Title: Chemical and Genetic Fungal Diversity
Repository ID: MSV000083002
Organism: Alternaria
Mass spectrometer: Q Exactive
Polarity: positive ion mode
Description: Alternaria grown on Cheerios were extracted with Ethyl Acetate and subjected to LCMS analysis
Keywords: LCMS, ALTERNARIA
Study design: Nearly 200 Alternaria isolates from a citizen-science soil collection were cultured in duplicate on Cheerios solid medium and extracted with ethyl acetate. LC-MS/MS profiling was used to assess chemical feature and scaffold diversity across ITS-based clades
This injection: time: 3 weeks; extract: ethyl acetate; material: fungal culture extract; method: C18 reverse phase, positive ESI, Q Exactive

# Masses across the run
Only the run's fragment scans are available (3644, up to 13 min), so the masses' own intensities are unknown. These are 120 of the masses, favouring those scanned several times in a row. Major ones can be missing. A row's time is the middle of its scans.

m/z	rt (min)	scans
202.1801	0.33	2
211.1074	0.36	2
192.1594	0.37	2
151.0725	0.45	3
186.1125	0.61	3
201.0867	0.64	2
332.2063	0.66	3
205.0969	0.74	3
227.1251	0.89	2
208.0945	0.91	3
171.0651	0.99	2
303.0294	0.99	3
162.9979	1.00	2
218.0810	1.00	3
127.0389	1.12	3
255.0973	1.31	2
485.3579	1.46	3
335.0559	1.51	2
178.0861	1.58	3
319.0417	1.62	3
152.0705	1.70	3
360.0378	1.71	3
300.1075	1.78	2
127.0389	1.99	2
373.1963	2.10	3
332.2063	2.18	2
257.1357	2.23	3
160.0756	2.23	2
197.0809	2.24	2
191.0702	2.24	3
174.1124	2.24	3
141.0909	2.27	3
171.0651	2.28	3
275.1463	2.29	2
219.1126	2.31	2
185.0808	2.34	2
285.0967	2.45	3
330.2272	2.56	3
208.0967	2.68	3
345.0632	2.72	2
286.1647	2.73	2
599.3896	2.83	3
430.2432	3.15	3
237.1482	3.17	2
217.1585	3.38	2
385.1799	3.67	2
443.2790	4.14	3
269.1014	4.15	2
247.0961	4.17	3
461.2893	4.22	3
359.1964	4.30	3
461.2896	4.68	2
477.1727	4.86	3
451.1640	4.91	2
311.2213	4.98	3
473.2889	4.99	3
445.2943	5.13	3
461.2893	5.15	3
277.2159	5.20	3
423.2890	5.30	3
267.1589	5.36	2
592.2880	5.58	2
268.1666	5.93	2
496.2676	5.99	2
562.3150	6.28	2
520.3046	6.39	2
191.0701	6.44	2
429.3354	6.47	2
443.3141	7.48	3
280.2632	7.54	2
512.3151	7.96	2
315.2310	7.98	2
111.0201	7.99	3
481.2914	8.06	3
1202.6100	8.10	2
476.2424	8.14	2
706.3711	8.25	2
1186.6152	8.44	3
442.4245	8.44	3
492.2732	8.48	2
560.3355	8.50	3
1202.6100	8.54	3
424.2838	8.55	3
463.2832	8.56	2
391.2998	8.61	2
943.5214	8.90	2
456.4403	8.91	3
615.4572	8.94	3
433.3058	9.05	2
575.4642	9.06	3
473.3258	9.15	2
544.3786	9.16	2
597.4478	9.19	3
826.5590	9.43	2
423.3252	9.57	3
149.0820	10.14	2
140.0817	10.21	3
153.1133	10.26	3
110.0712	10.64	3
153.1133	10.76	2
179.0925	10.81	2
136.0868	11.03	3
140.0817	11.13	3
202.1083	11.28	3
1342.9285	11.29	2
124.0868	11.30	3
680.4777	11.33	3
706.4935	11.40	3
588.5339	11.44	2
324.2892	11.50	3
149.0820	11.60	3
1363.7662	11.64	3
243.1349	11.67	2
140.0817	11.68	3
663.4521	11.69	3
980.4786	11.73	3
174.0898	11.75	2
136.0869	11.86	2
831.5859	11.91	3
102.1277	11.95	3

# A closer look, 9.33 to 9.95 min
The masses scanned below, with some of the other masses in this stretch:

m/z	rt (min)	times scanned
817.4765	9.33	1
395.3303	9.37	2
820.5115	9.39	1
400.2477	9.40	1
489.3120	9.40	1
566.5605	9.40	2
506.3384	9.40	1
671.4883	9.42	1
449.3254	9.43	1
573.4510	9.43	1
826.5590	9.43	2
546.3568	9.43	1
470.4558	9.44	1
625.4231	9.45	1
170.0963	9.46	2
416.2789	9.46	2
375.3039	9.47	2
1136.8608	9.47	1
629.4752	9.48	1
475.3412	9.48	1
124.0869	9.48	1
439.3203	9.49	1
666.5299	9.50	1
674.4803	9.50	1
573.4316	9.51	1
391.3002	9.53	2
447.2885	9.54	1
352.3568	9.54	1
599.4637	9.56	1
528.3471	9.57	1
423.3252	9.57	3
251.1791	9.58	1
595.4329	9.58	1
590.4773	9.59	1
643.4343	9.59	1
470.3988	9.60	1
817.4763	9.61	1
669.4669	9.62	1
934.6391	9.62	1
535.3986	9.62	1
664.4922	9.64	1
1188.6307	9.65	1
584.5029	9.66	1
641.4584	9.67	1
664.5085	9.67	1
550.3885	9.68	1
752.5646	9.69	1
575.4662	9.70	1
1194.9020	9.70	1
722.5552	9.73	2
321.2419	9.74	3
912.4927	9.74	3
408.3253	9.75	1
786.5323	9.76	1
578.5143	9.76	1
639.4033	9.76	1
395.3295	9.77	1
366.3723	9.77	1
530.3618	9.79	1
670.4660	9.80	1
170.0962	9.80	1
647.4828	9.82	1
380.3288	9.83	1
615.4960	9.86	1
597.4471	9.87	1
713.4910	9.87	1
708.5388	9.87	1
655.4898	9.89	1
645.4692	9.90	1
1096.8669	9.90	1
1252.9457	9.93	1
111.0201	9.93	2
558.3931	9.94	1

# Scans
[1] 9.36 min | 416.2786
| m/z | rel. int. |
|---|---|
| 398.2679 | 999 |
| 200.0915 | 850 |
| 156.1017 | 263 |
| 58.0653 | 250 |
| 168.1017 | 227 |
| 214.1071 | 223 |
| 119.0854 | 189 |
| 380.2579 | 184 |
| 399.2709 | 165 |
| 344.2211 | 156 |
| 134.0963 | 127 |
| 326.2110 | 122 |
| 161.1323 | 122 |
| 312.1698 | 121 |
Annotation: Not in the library, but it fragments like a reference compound (CCC(C)c1c(O)c(C(=O)C2C3C(C)CC(C)CC3C=CC2C2(C)OC2C)c(O)n1C) offset by -14.0157 = -CH2. (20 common, 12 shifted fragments) Ion C25H38NO4+, neutral C25H37NO4. Likely change: one CH2 fewer (demethylated form or lower homolog). Treat the relationship as a lead only.
Fragment ions: 119.0854 = C9H11+; 156.1017 = C8H14NO2+; 161.1323 = C12H17+; 168.1017 = C9H14NO2+; 200.0915 = C9H14NO4+; 214.1071 = C10H16NO4+; 326.2110 = C21H28NO2+ (C4H10O2 lost); 344.2211 = C21H30NO3+ (C4H8O lost); 380.2579 = C25H34NO2+ (2 H2O lost); 398.2679 = C25H36NO3+ (H2O lost)

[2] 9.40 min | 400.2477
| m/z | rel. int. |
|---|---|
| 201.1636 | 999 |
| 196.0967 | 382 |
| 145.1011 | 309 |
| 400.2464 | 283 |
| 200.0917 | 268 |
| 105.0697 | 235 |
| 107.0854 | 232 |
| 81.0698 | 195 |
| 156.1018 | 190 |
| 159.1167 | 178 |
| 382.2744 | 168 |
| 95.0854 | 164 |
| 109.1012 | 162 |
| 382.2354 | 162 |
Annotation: Likely formula C24H33NO4 ([M+H]+, ion C24H34NO4+).
Fragment ions: 81.0698 = C6H9+; 95.0854 = C7H11+; 105.0697 = C8H9+; 107.0854 = C8H11+; 109.1012 = C8H13+; 145.1011 = C11H13+; 156.1018 = C8H14NO2+; 159.1167 = C12H15+; 196.0967 = C10H14NO3+; 200.0917 = C9H14NO4+; 201.1636 = C15H21+ (C9H13NO4 lost); 400.2464 = C24H34NO4+ (precursor)
Chance of each structure for C24H33NO4 [M+H]+: CC=CC=CC1C=CC2CC(C)CCC2C1(C)C(=O)C1C(=O)NC(C(C)O)C1=O (17%); CC=CC=CC1C=CC2CC(C)CCC2C1(C)C(=O)C1=C(O)C(CO)N(C)C1=O (in silico) (7%); something else (76%)

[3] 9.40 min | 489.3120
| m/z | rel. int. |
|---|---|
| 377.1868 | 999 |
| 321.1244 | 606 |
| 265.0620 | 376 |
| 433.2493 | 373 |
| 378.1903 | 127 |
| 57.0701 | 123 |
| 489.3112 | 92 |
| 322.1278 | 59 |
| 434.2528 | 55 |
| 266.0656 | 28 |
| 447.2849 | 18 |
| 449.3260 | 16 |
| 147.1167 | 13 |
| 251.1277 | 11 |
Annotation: Likely formula C29H45O4P ([M+H]+, ion C29H46O4P+).
Fragment ions: 57.0701 = C4H9+; 265.0620 = C13H14O4P+; 321.1244 = C17H22O4P+ (C12H24 lost); 377.1868 = C21H30O4P+ (C8H16 lost); 433.2493 = C25H38O4P+ (C4H8 lost); 489.3112 = C29H46O4P+ (precursor)

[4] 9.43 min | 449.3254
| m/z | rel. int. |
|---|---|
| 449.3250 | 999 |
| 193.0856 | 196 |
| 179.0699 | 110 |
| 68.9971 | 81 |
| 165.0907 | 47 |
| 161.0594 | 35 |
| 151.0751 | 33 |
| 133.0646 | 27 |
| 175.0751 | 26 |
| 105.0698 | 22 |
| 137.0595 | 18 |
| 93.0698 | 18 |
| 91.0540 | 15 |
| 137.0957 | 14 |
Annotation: Best ion formula, uncertain: C27H45O5+.
Fragment ions: 68.9971 = C3HO2+; 91.0540 = C7H7+; 93.0698 = C7H9+; 105.0698 = C8H9+; 133.0646 = C9H9O+; 137.0595 = C8H9O2+; 137.0957 = C9H13O+; 151.0751 = C9H11O2+; 161.0594 = C10H9O2+; 165.0907 = C10H13O2+; 175.0751 = C11H11O2+; 179.0699 = C10H11O3+; 193.0856 = C11H13O3+; 449.3250 = C27H45O5+ (precursor)

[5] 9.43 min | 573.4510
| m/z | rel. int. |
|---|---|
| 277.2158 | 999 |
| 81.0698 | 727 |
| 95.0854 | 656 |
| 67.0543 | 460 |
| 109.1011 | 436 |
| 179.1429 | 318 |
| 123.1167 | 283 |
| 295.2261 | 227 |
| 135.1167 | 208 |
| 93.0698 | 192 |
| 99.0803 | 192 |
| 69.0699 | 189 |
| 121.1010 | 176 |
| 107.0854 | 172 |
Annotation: Best ion formula, uncertain: C36H61O5+.
Fragment ions: 67.0543 = C5H7+; 69.0699 = C5H9+; 81.0698 = C6H9+; 93.0698 = C7H9+; 95.0854 = C7H11+; 99.0803 = C6H11O+; 107.0854 = C8H11+; 109.1011 = C8H13+; 123.1167 = C9H15+; 135.1167 = C10H15+; 179.1429 = C12H19O+; 277.2158 = C18H29O2+; 295.2261 = C18H31O3+

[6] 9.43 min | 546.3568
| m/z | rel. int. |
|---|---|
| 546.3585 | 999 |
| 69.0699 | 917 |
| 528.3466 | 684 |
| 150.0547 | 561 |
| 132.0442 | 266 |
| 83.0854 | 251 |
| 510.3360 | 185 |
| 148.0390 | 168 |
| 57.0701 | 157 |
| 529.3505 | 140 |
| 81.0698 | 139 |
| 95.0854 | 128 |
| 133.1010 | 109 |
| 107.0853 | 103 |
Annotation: Level 4: C35H48NO4+.
Fragment ions: 57.0701 = C4H9+; 69.0699 = C5H9+; 81.0698 = C6H9+; 83.0854 = C6H11+; 95.0854 = C7H11+; 107.0853 = C8H11+; 132.0442 = C8H6NO+; 133.1010 = C10H13+; 148.0390 = C8H6NO2+; 150.0547 = C8H8NO2+; 510.3360 = C35H44NO2+ (2 H2O lost); 528.3466 = C35H46NO3+ (H2O lost); 546.3585 = C35H48NO4+ (precursor)

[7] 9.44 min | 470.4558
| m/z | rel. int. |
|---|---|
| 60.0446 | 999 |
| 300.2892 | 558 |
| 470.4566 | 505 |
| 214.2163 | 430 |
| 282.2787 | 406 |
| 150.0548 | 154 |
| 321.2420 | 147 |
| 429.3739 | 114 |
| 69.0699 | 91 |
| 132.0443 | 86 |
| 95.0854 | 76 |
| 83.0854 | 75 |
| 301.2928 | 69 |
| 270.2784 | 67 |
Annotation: Probably Cer 29:0;O2, C29H59NO3, as [M+H]+.
Fragment ions: 60.0446 = C2H6NO+; 69.0699 = C5H9+; 83.0854 = C6H11+; 95.0854 = C7H11+; 214.2163 = C13H28NO+; 270.2784 = C17H36NO+; 282.2787 = C18H36NO+ (C11H24O2 lost); 300.2892 = C18H38NO2+ (C11H22O lost); 470.4566 = C29H60NO3+ (precursor)

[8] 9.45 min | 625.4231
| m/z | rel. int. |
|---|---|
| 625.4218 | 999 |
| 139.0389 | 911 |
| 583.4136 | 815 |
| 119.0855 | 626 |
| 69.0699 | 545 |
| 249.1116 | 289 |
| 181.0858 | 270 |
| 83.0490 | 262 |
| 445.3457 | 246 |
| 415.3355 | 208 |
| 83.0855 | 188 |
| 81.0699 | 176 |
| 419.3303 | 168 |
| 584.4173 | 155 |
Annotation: Formula candidates: C42H57O4+, score 0.52. Top candidate: [M+H]+ of C42H56O4. Under C42H57O4+: assigned ions: 583.4136 C40H55O3+, 445.3457 C32H45O+, 419.3303 C30H43O+, 415.3355 C31H43+, 249.1116 C14H17O4+, 181.0858 C10H13O3+, 139.0389 C7H7O3+, 119.0855 C9H11+, 83.0855 C6H11+, 83.0490 C5H7O+, 81.0699 C6H9+, 69.0699 C5H9+. Mass differences fit C2H2O to 583.4136.

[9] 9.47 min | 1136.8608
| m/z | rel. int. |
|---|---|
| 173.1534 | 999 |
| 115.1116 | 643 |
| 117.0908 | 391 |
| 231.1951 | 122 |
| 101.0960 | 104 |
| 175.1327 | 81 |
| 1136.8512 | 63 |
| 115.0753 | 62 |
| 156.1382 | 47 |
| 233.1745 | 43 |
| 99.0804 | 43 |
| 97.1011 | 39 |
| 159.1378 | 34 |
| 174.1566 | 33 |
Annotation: Low-mass fragments fit 173.1534 C10H21O2+, 117.0908 C6H13O2+, 115.1116 C7H15O+, 115.0753 C6H11O2+, 101.0960 C6H13O+.

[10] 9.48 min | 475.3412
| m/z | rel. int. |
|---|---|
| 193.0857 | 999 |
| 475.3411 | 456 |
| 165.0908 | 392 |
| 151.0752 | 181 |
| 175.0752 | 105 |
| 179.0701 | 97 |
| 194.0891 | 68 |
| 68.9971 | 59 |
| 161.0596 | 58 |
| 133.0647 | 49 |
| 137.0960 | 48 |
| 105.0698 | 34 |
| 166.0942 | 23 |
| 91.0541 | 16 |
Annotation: The ion is C29H47O5+.
Fragment ions: 68.9971 = C3HO2+; 133.0647 = C9H9O+; 137.0960 = C9H13O+; 151.0752 = C9H11O2+; 161.0596 = C10H9O2+; 165.0908 = C10H13O2+; 175.0752 = C11H11O2+; 179.0701 = C10H11O3+; 193.0857 = C11H13O3+; 475.3411 = C29H47O5+ (precursor)

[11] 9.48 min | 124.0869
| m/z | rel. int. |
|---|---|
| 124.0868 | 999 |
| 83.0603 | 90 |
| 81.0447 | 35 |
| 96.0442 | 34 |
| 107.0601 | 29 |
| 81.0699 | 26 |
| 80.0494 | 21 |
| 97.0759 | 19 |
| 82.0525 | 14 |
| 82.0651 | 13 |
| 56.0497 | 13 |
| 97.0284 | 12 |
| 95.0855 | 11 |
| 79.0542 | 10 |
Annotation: The ion is C6H10N3+. Likely class: Diazines.
Fragment ions: 56.0497 = C3H6N+ (C3H4N2 lost); 80.0494 = C5H6N+ (CH4N2 lost); 81.0447 = C4H5N2+ (C2H5N lost); 82.0651 = C5H8N+ (CH2N2 lost); 83.0603 = C4H7N2+ (C2H3N lost); 97.0759 = C5H9N2+ (HCN lost); 107.0601 = C6H7N2+ (NH3 lost); 124.0868 = C6H10N3+ (precursor)

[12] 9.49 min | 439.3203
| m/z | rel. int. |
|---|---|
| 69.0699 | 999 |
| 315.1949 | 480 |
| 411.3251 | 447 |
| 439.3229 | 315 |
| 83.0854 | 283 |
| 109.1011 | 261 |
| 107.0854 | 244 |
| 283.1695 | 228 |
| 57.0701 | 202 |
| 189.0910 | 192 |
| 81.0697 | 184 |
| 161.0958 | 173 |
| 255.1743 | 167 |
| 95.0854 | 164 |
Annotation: Best ion formula, uncertain: C29H43O3+.
Fragment ions: 57.0701 = C4H9+; 69.0699 = C5H9+; 81.0697 = C6H9+; 83.0854 = C6H11+; 95.0854 = C7H11+; 107.0854 = C8H11+; 109.1011 = C8H13+; 161.0958 = C11H13O+; 189.0910 = C12H13O2+; 255.1743 = C18H23O+ (C11H20O2 lost); 283.1695 = C19H23O2+ (C10H20O lost); 315.1949 = C20H27O3+ (C9H16 lost); 411.3251 = C28H43O2+ (CO lost); 439.3229 = C29H43O3+ (precursor)

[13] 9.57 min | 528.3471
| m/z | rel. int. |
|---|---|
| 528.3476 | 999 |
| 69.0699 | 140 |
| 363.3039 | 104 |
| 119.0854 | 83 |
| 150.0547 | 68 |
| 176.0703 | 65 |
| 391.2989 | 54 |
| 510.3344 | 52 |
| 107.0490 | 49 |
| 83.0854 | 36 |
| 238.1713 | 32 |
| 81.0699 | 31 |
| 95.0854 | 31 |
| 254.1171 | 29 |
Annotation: Formula candidates: C35H46NO3+, score 0.86. Under C35H46NO3+: fragments: 510.3344 C35H44NO2+, 391.2989 C28H39O+, 363.3039 C27H39+, 254.1171 C16H16NO2+, 176.0703 C10H10NO2+, 150.0547 C8H8NO2+, 119.0854 C9H11+, 107.0490 C7H7O+, 95.0854 C7H11+, 83.0854 C6H11+, 81.0699 C6H9+, 69.0699 C5H9+.

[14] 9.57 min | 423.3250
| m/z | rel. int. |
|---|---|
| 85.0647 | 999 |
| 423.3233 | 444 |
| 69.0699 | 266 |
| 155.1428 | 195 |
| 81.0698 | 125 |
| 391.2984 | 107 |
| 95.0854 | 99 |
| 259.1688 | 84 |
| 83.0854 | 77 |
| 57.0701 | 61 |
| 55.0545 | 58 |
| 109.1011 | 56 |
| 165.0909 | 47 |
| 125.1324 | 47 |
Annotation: Best ion formula, uncertain: C29H43O2+.
Fragment ions: 55.0545 = C4H7+; 57.0701 = C4H9+; 69.0699 = C5H9+; 81.0698 = C6H9+; 83.0854 = C6H11+; 85.0647 = C5H9O+; 95.0854 = C7H11+; 109.1011 = C8H13+; 125.1324 = C9H17+; 155.1428 = C10H19O+; 165.0909 = C10H13O2+; 259.1688 = C17H23O2+ (C12H20 lost); 391.2984 = C28H39O+ (CH4O lost); 423.3233 = C29H43O2+ (precursor)

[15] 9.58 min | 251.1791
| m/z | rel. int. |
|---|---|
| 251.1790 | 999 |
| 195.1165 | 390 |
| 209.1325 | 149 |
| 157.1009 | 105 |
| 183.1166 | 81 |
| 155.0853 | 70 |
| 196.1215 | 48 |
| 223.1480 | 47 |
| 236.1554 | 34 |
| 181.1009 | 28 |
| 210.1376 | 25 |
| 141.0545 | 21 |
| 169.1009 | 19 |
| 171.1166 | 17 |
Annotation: The ion is C19H23+.
Fragment ions: 155.0853 = C12H11+ (C7H12 lost); 157.1009 = C12H13+ (C7H10 lost); 169.1009 = C13H13+ (C6H10 lost); 171.1166 = C13H15+ (C6H8 lost); 181.1009 = C14H13+ (C5H10 lost); 183.1166 = C14H15+ (C5H8 lost); 195.1165 = C15H15+ (C4H8 lost); 209.1325 = C16H17+ (C3H6 lost); 223.1480 = C17H19+ (C2H4 lost); 251.1790 = C19H23+ (precursor)

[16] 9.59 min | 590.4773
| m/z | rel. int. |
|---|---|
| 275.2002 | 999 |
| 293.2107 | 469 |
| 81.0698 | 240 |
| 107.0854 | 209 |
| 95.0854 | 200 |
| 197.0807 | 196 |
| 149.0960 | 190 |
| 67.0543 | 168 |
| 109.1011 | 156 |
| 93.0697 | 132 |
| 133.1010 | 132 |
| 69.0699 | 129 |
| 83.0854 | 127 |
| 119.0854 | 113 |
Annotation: Best ion formula, uncertain: C36H64NO5+. This ion alone may not settle the call.
Fragment ions: 67.0543 = C5H7+; 69.0699 = C5H9+; 81.0698 = C6H9+; 83.0854 = C6H11+; 93.0697 = C7H9+; 95.0854 = C7H11+; 107.0854 = C8H11+; 109.1011 = C8H13+; 119.0854 = C9H11+; 133.1010 = C10H13+; 149.0960 = C10H13O+; 197.0807 = C10H13O4+; 275.2002 = C18H27O2+; 293.2107 = C18H29O3+

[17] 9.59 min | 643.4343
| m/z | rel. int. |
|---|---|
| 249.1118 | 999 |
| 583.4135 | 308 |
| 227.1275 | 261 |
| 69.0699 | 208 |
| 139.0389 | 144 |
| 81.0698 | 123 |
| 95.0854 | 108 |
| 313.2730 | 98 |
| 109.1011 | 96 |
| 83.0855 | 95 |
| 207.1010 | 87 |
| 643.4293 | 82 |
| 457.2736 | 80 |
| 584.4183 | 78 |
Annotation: Formula candidates: C42H59O5+, score 0.89. Under C42H59O5+: peaks explained: 583.4135 C40H55O3+, 457.2736 C31H37O3+, 313.2730 C19H37O3+, 249.1118 C14H17O4+, 227.1275 C12H19O4+, 207.1010 C12H15O3+, 139.0389 C7H7O3+, 109.1011 C8H13+, 95.0854 C7H11+, 83.0855 C6H11+, 81.0698 C6H9+, 69.0699 C5H9+. Mass differences fit C2H4O2 to 583.4135.

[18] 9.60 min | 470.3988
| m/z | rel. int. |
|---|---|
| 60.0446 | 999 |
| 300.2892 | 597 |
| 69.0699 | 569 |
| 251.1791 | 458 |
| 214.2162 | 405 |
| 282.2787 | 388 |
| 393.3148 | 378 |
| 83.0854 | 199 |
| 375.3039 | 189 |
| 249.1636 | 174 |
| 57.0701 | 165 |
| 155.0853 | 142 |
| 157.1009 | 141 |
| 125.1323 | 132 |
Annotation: Best ion formula, uncertain: C31H52NO2+.
Fragment ions: 57.0701 = C4H9+; 60.0446 = C2H6NO+; 69.0699 = C5H9+; 83.0854 = C6H11+; 125.1323 = C9H17+; 155.0853 = C12H11+; 157.1009 = C12H13+; 214.2162 = C13H28NO+; 249.1636 = C19H21+; 251.1791 = C19H23+; 282.2787 = C18H36NO+ (C13H16O lost); 300.2892 = C18H38NO2+ (C13H14 lost); 375.3039 = C28H39+; 393.3148 = C28H41O+

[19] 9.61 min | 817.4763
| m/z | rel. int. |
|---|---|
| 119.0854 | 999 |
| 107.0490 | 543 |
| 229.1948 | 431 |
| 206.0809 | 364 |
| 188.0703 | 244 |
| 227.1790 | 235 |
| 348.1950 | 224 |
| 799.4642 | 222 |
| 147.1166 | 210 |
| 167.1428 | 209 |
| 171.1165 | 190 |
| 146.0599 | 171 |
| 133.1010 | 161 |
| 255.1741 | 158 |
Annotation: Mass differences fit H2O to 799.4642. Low-mass fragments fit 171.1165 C13H15+, 167.1428 C11H19O+, 147.1166 C11H15+, 133.1010 C10H13+, 119.0854 C9H11+, 107.0490 C7H7O+.

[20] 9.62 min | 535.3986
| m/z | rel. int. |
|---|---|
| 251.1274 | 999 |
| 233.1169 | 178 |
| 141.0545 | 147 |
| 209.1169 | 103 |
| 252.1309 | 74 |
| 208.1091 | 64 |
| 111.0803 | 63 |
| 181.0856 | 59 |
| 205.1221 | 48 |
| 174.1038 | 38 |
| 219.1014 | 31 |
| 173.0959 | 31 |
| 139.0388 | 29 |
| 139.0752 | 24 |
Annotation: Best ion formula, uncertain: C32H55O6+.
Fragment ions: 111.0803 = C7H11O+; 141.0545 = C7H9O3+; 181.0856 = C10H13O3+; 205.1221 = C13H17O2+; 209.1169 = C12H17O3+; 233.1169 = C14H17O3+; 251.1274 = C14H19O4+

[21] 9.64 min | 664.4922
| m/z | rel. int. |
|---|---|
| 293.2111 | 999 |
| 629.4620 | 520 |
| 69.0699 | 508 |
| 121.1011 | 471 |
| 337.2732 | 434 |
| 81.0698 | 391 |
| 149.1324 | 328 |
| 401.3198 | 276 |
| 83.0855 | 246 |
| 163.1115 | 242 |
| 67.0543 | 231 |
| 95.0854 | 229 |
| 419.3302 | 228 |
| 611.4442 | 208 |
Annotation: Low-mass fragments fit 163.1115 C11H15O+, 149.1324 C11H17+, 95.0854 C7H11+, 83.0855 C6H11+, 81.0698 C6H9+, 69.0699 C5H9+, 67.0543 C5H7+.

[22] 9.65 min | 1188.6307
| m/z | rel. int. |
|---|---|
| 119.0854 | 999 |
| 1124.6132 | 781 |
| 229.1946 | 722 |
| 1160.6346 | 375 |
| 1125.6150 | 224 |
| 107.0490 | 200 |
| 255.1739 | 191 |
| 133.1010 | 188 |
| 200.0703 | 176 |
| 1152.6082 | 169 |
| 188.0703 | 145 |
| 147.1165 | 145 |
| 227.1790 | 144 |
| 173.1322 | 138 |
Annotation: Mass differences fit CO to 1160.6346, 2 H2O to 1152.6082, CH2O2 + H2O to 1124.6132. Low-mass fragments fit 173.1322 C13H17+, 147.1165 C11H15+, 133.1010 C10H13+, 119.0854 C9H11+, 107.0490 C7H7O+.

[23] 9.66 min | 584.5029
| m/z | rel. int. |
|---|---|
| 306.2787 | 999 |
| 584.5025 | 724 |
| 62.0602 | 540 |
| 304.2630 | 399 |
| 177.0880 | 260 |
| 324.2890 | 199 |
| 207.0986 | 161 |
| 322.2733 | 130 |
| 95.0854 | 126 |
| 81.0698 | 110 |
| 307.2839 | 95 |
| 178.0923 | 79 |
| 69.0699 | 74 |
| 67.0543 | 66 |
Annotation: Best ion formula, uncertain: C38H66NO3+.
Fragment ions: 62.0602 = C2H8NO+; 67.0543 = C5H7+; 69.0699 = C5H9+; 81.0698 = C6H9+; 95.0854 = C7H11+; 304.2630 = C20H34NO+; 306.2787 = C20H36NO+; 322.2733 = C20H36NO2+; 324.2890 = C20H38NO2+; 584.5025 = C38H66NO3+ (precursor)
Chance of each structure for C38H65NO3 [M+H]+: CCC=CCC=CCC=CCCCCCCCC(=O)OCCNC(=O)CCCCCCCC=CCC=CCCCCC (in silico) (10%); CCC=CCC=CCC=CCCCCCCCC(=O)N(CCO)C(=O)CCCCCCCC=CCC=CCCCCC (in silico) (5%); something else (85%)

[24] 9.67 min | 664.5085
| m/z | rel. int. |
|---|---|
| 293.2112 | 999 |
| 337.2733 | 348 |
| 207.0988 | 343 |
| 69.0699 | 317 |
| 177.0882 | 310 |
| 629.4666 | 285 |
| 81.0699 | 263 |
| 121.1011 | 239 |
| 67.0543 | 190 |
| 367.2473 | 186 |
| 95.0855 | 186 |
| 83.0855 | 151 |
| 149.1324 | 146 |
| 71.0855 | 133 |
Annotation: Low-mass fragments fit 149.1324 C11H17+, 95.0855 C7H11+, 83.0855 C6H11+, 81.0699 C6H9+, 71.0855 C5H11+, 69.0699 C5H9+, 67.0543 C5H7+.

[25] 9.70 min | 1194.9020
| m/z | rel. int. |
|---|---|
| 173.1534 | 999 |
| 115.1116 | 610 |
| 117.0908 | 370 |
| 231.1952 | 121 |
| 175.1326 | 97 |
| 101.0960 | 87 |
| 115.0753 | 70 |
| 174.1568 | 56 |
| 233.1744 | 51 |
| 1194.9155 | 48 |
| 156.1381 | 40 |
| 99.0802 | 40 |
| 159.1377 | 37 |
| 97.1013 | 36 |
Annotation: Low-mass fragments fit 173.1534 C10H21O2+, 117.0908 C6H13O2+, 115.1116 C7H15O+, 115.0753 C6H11O2+, 101.0960 C6H13O+.

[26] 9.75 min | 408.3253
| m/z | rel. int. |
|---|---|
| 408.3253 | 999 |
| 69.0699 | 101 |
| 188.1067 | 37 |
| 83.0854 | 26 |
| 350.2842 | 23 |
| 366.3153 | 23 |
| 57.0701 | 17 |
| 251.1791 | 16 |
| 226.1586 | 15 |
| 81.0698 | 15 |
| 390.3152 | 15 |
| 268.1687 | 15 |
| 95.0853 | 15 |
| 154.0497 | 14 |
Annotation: Best ion formula, uncertain: C28H42NO+.
Fragment ions: 57.0701 = C4H9+; 69.0699 = C5H9+; 81.0698 = C6H9+; 83.0854 = C6H11+; 95.0853 = C7H11+; 188.1067 = C12H14NO+; 226.1586 = C16H20N+ (C12H22O lost); 251.1791 = C19H23+ (C9H19NO lost); 268.1687 = C18H22NO+ (C10H20 lost); 350.2842 = C25H36N+ (C3H6O lost); 366.3153 = C26H40N+ (C2H2O lost); 390.3152 = C28H40N+ (H2O lost); 408.3253 = C28H42NO+ (precursor)

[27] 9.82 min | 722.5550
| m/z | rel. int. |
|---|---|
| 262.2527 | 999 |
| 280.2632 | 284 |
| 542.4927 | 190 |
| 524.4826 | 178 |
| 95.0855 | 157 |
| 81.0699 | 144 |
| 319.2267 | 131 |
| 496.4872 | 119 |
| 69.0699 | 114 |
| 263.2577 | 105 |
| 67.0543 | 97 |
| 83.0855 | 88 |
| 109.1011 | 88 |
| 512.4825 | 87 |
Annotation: Tentatively the lipid HexCer 36:4;O2 (C42H75NO8, [M+H]+).
Fragment ions: 67.0543 = C5H7+; 69.0699 = C5H9+; 81.0699 = C6H9+; 83.0855 = C6H11+; 95.0855 = C7H11+; 109.1011 = C8H13+; 262.2527 = C18H32N+; 280.2632 = C18H34NO+; 319.2267 = C20H31O3+; 496.4872 = C35H62N+; 512.4825 = C35H62NO+; 524.4826 = C36H62NO+ (C6H14O7 lost); 542.4927 = C36H64NO2+ (C6H12O6 lost)

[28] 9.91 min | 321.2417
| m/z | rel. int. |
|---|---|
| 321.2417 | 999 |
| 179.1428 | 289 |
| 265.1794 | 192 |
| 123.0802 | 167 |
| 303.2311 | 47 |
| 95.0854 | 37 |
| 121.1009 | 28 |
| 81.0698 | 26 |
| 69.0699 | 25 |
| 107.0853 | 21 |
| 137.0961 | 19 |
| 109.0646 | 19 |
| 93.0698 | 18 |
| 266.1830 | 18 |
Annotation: The ion is C20H33O3+. May be an in-source fragment.
Fragment ions: 69.0699 = C5H9+; 81.0698 = C6H9+; 93.0698 = C7H9+; 95.0854 = C7H11+; 107.0853 = C8H11+; 109.0646 = C7H9O+; 123.0802 = C8H11O+ (C12H22O2 lost); 137.0961 = C9H13O+ (C11H20O2 lost); 179.1428 = C12H19O+ (C8H14O2 lost); 265.1794 = C16H25O3+ (C4H8 lost); 303.2311 = C20H31O2+ (H2O lost); 321.2417 = C20H33O3+ (precursor)

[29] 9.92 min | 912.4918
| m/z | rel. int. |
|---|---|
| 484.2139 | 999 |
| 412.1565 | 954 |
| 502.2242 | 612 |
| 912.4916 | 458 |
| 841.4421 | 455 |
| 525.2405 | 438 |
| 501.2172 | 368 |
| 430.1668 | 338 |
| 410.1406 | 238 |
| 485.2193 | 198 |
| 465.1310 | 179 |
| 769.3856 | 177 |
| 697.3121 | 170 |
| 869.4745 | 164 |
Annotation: Best ion formula, uncertain: C46H74NO17+. This ion alone may not settle the call.
Fragment ions: 410.1406 = C16H26O12+•; 501.2172 = C20H37O14+; 525.2405 = C22H39NO13+•; 697.3121 = C30H51NO17+•; 769.3856 = C38H59NO15+•; 841.4421 = C42H67NO16+•; 869.4745 = C44H71NO16+•; 912.4916 = C46H74NO17+ (precursor)

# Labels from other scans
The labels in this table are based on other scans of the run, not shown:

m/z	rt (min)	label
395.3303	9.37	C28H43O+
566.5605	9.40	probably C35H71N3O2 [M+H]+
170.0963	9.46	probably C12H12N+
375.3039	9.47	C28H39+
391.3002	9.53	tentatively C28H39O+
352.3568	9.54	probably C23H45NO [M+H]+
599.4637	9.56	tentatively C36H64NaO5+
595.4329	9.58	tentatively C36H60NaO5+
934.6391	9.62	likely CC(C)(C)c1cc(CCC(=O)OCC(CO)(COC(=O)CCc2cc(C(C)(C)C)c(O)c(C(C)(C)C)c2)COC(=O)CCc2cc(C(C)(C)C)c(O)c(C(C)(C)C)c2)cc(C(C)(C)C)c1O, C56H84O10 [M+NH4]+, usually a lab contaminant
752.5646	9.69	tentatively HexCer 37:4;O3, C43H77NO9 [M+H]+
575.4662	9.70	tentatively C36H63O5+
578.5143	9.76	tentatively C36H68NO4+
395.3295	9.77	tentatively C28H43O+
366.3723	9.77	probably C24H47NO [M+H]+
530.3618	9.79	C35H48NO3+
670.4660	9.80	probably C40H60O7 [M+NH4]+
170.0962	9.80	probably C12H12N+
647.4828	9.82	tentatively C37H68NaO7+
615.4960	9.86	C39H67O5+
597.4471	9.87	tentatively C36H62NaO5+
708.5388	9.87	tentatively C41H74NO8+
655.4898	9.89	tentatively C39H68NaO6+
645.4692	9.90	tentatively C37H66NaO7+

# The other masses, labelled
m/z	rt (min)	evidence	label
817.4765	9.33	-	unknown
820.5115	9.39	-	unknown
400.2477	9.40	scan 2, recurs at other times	probably C24H33NO4 [M+H]+ (perhaps background, or a peak's tail)
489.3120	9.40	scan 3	probably C29H45O4P [M+H]+
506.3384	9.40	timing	probably [M+NH4]+ of the molecule that gives 489.3120 (C29H45O4P)
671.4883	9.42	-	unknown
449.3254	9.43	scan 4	tentatively C27H45O5+
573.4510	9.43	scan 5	tentatively C36H61O5+
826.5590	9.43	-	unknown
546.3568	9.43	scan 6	C35H48NO4+
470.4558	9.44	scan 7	likely Cer 29:0;O2, C29H59NO3 [M+H]+
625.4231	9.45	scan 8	unknown
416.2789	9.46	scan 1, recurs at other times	C25H38NO4+ (perhaps background, or a peak's tail)
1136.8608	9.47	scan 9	unknown
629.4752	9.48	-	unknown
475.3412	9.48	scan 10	C29H47O5+
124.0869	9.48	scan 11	C6H10N3+
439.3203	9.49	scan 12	tentatively C29H43O3+
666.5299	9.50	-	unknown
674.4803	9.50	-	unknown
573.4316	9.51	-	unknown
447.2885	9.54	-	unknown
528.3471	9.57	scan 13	unknown
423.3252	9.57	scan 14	tentatively C29H43O2+
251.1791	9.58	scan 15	C19H23+
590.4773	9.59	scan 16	tentatively C36H64NO5+
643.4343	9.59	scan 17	unknown
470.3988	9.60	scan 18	tentatively C31H52NO2+
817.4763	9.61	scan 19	unknown
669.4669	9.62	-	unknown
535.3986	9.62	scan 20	tentatively C32H55O6+
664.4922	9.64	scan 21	unknown
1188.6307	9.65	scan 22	unknown
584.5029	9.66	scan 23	tentatively C38H66NO3+
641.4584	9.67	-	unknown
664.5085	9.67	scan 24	unknown
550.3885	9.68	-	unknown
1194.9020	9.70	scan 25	unknown
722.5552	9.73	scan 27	tentatively HexCer 36:4;O2, C42H75NO8 [M+H]+
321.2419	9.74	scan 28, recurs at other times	C20H33O3+ (perhaps background, or a peak's tail)
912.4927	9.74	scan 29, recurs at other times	tentatively C46H74NO17+ (perhaps background, or a peak's tail)
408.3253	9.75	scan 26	tentatively C28H42NO+
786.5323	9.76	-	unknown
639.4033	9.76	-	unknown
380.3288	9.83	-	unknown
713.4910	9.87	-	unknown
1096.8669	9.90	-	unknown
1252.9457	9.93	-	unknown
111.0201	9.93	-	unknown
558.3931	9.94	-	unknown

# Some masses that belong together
- At 9.40 min, 2 masses probably come from one molecule, C29H45O4P: 489.3120 [M+H]+ and 506.3384 [M+NH4]+.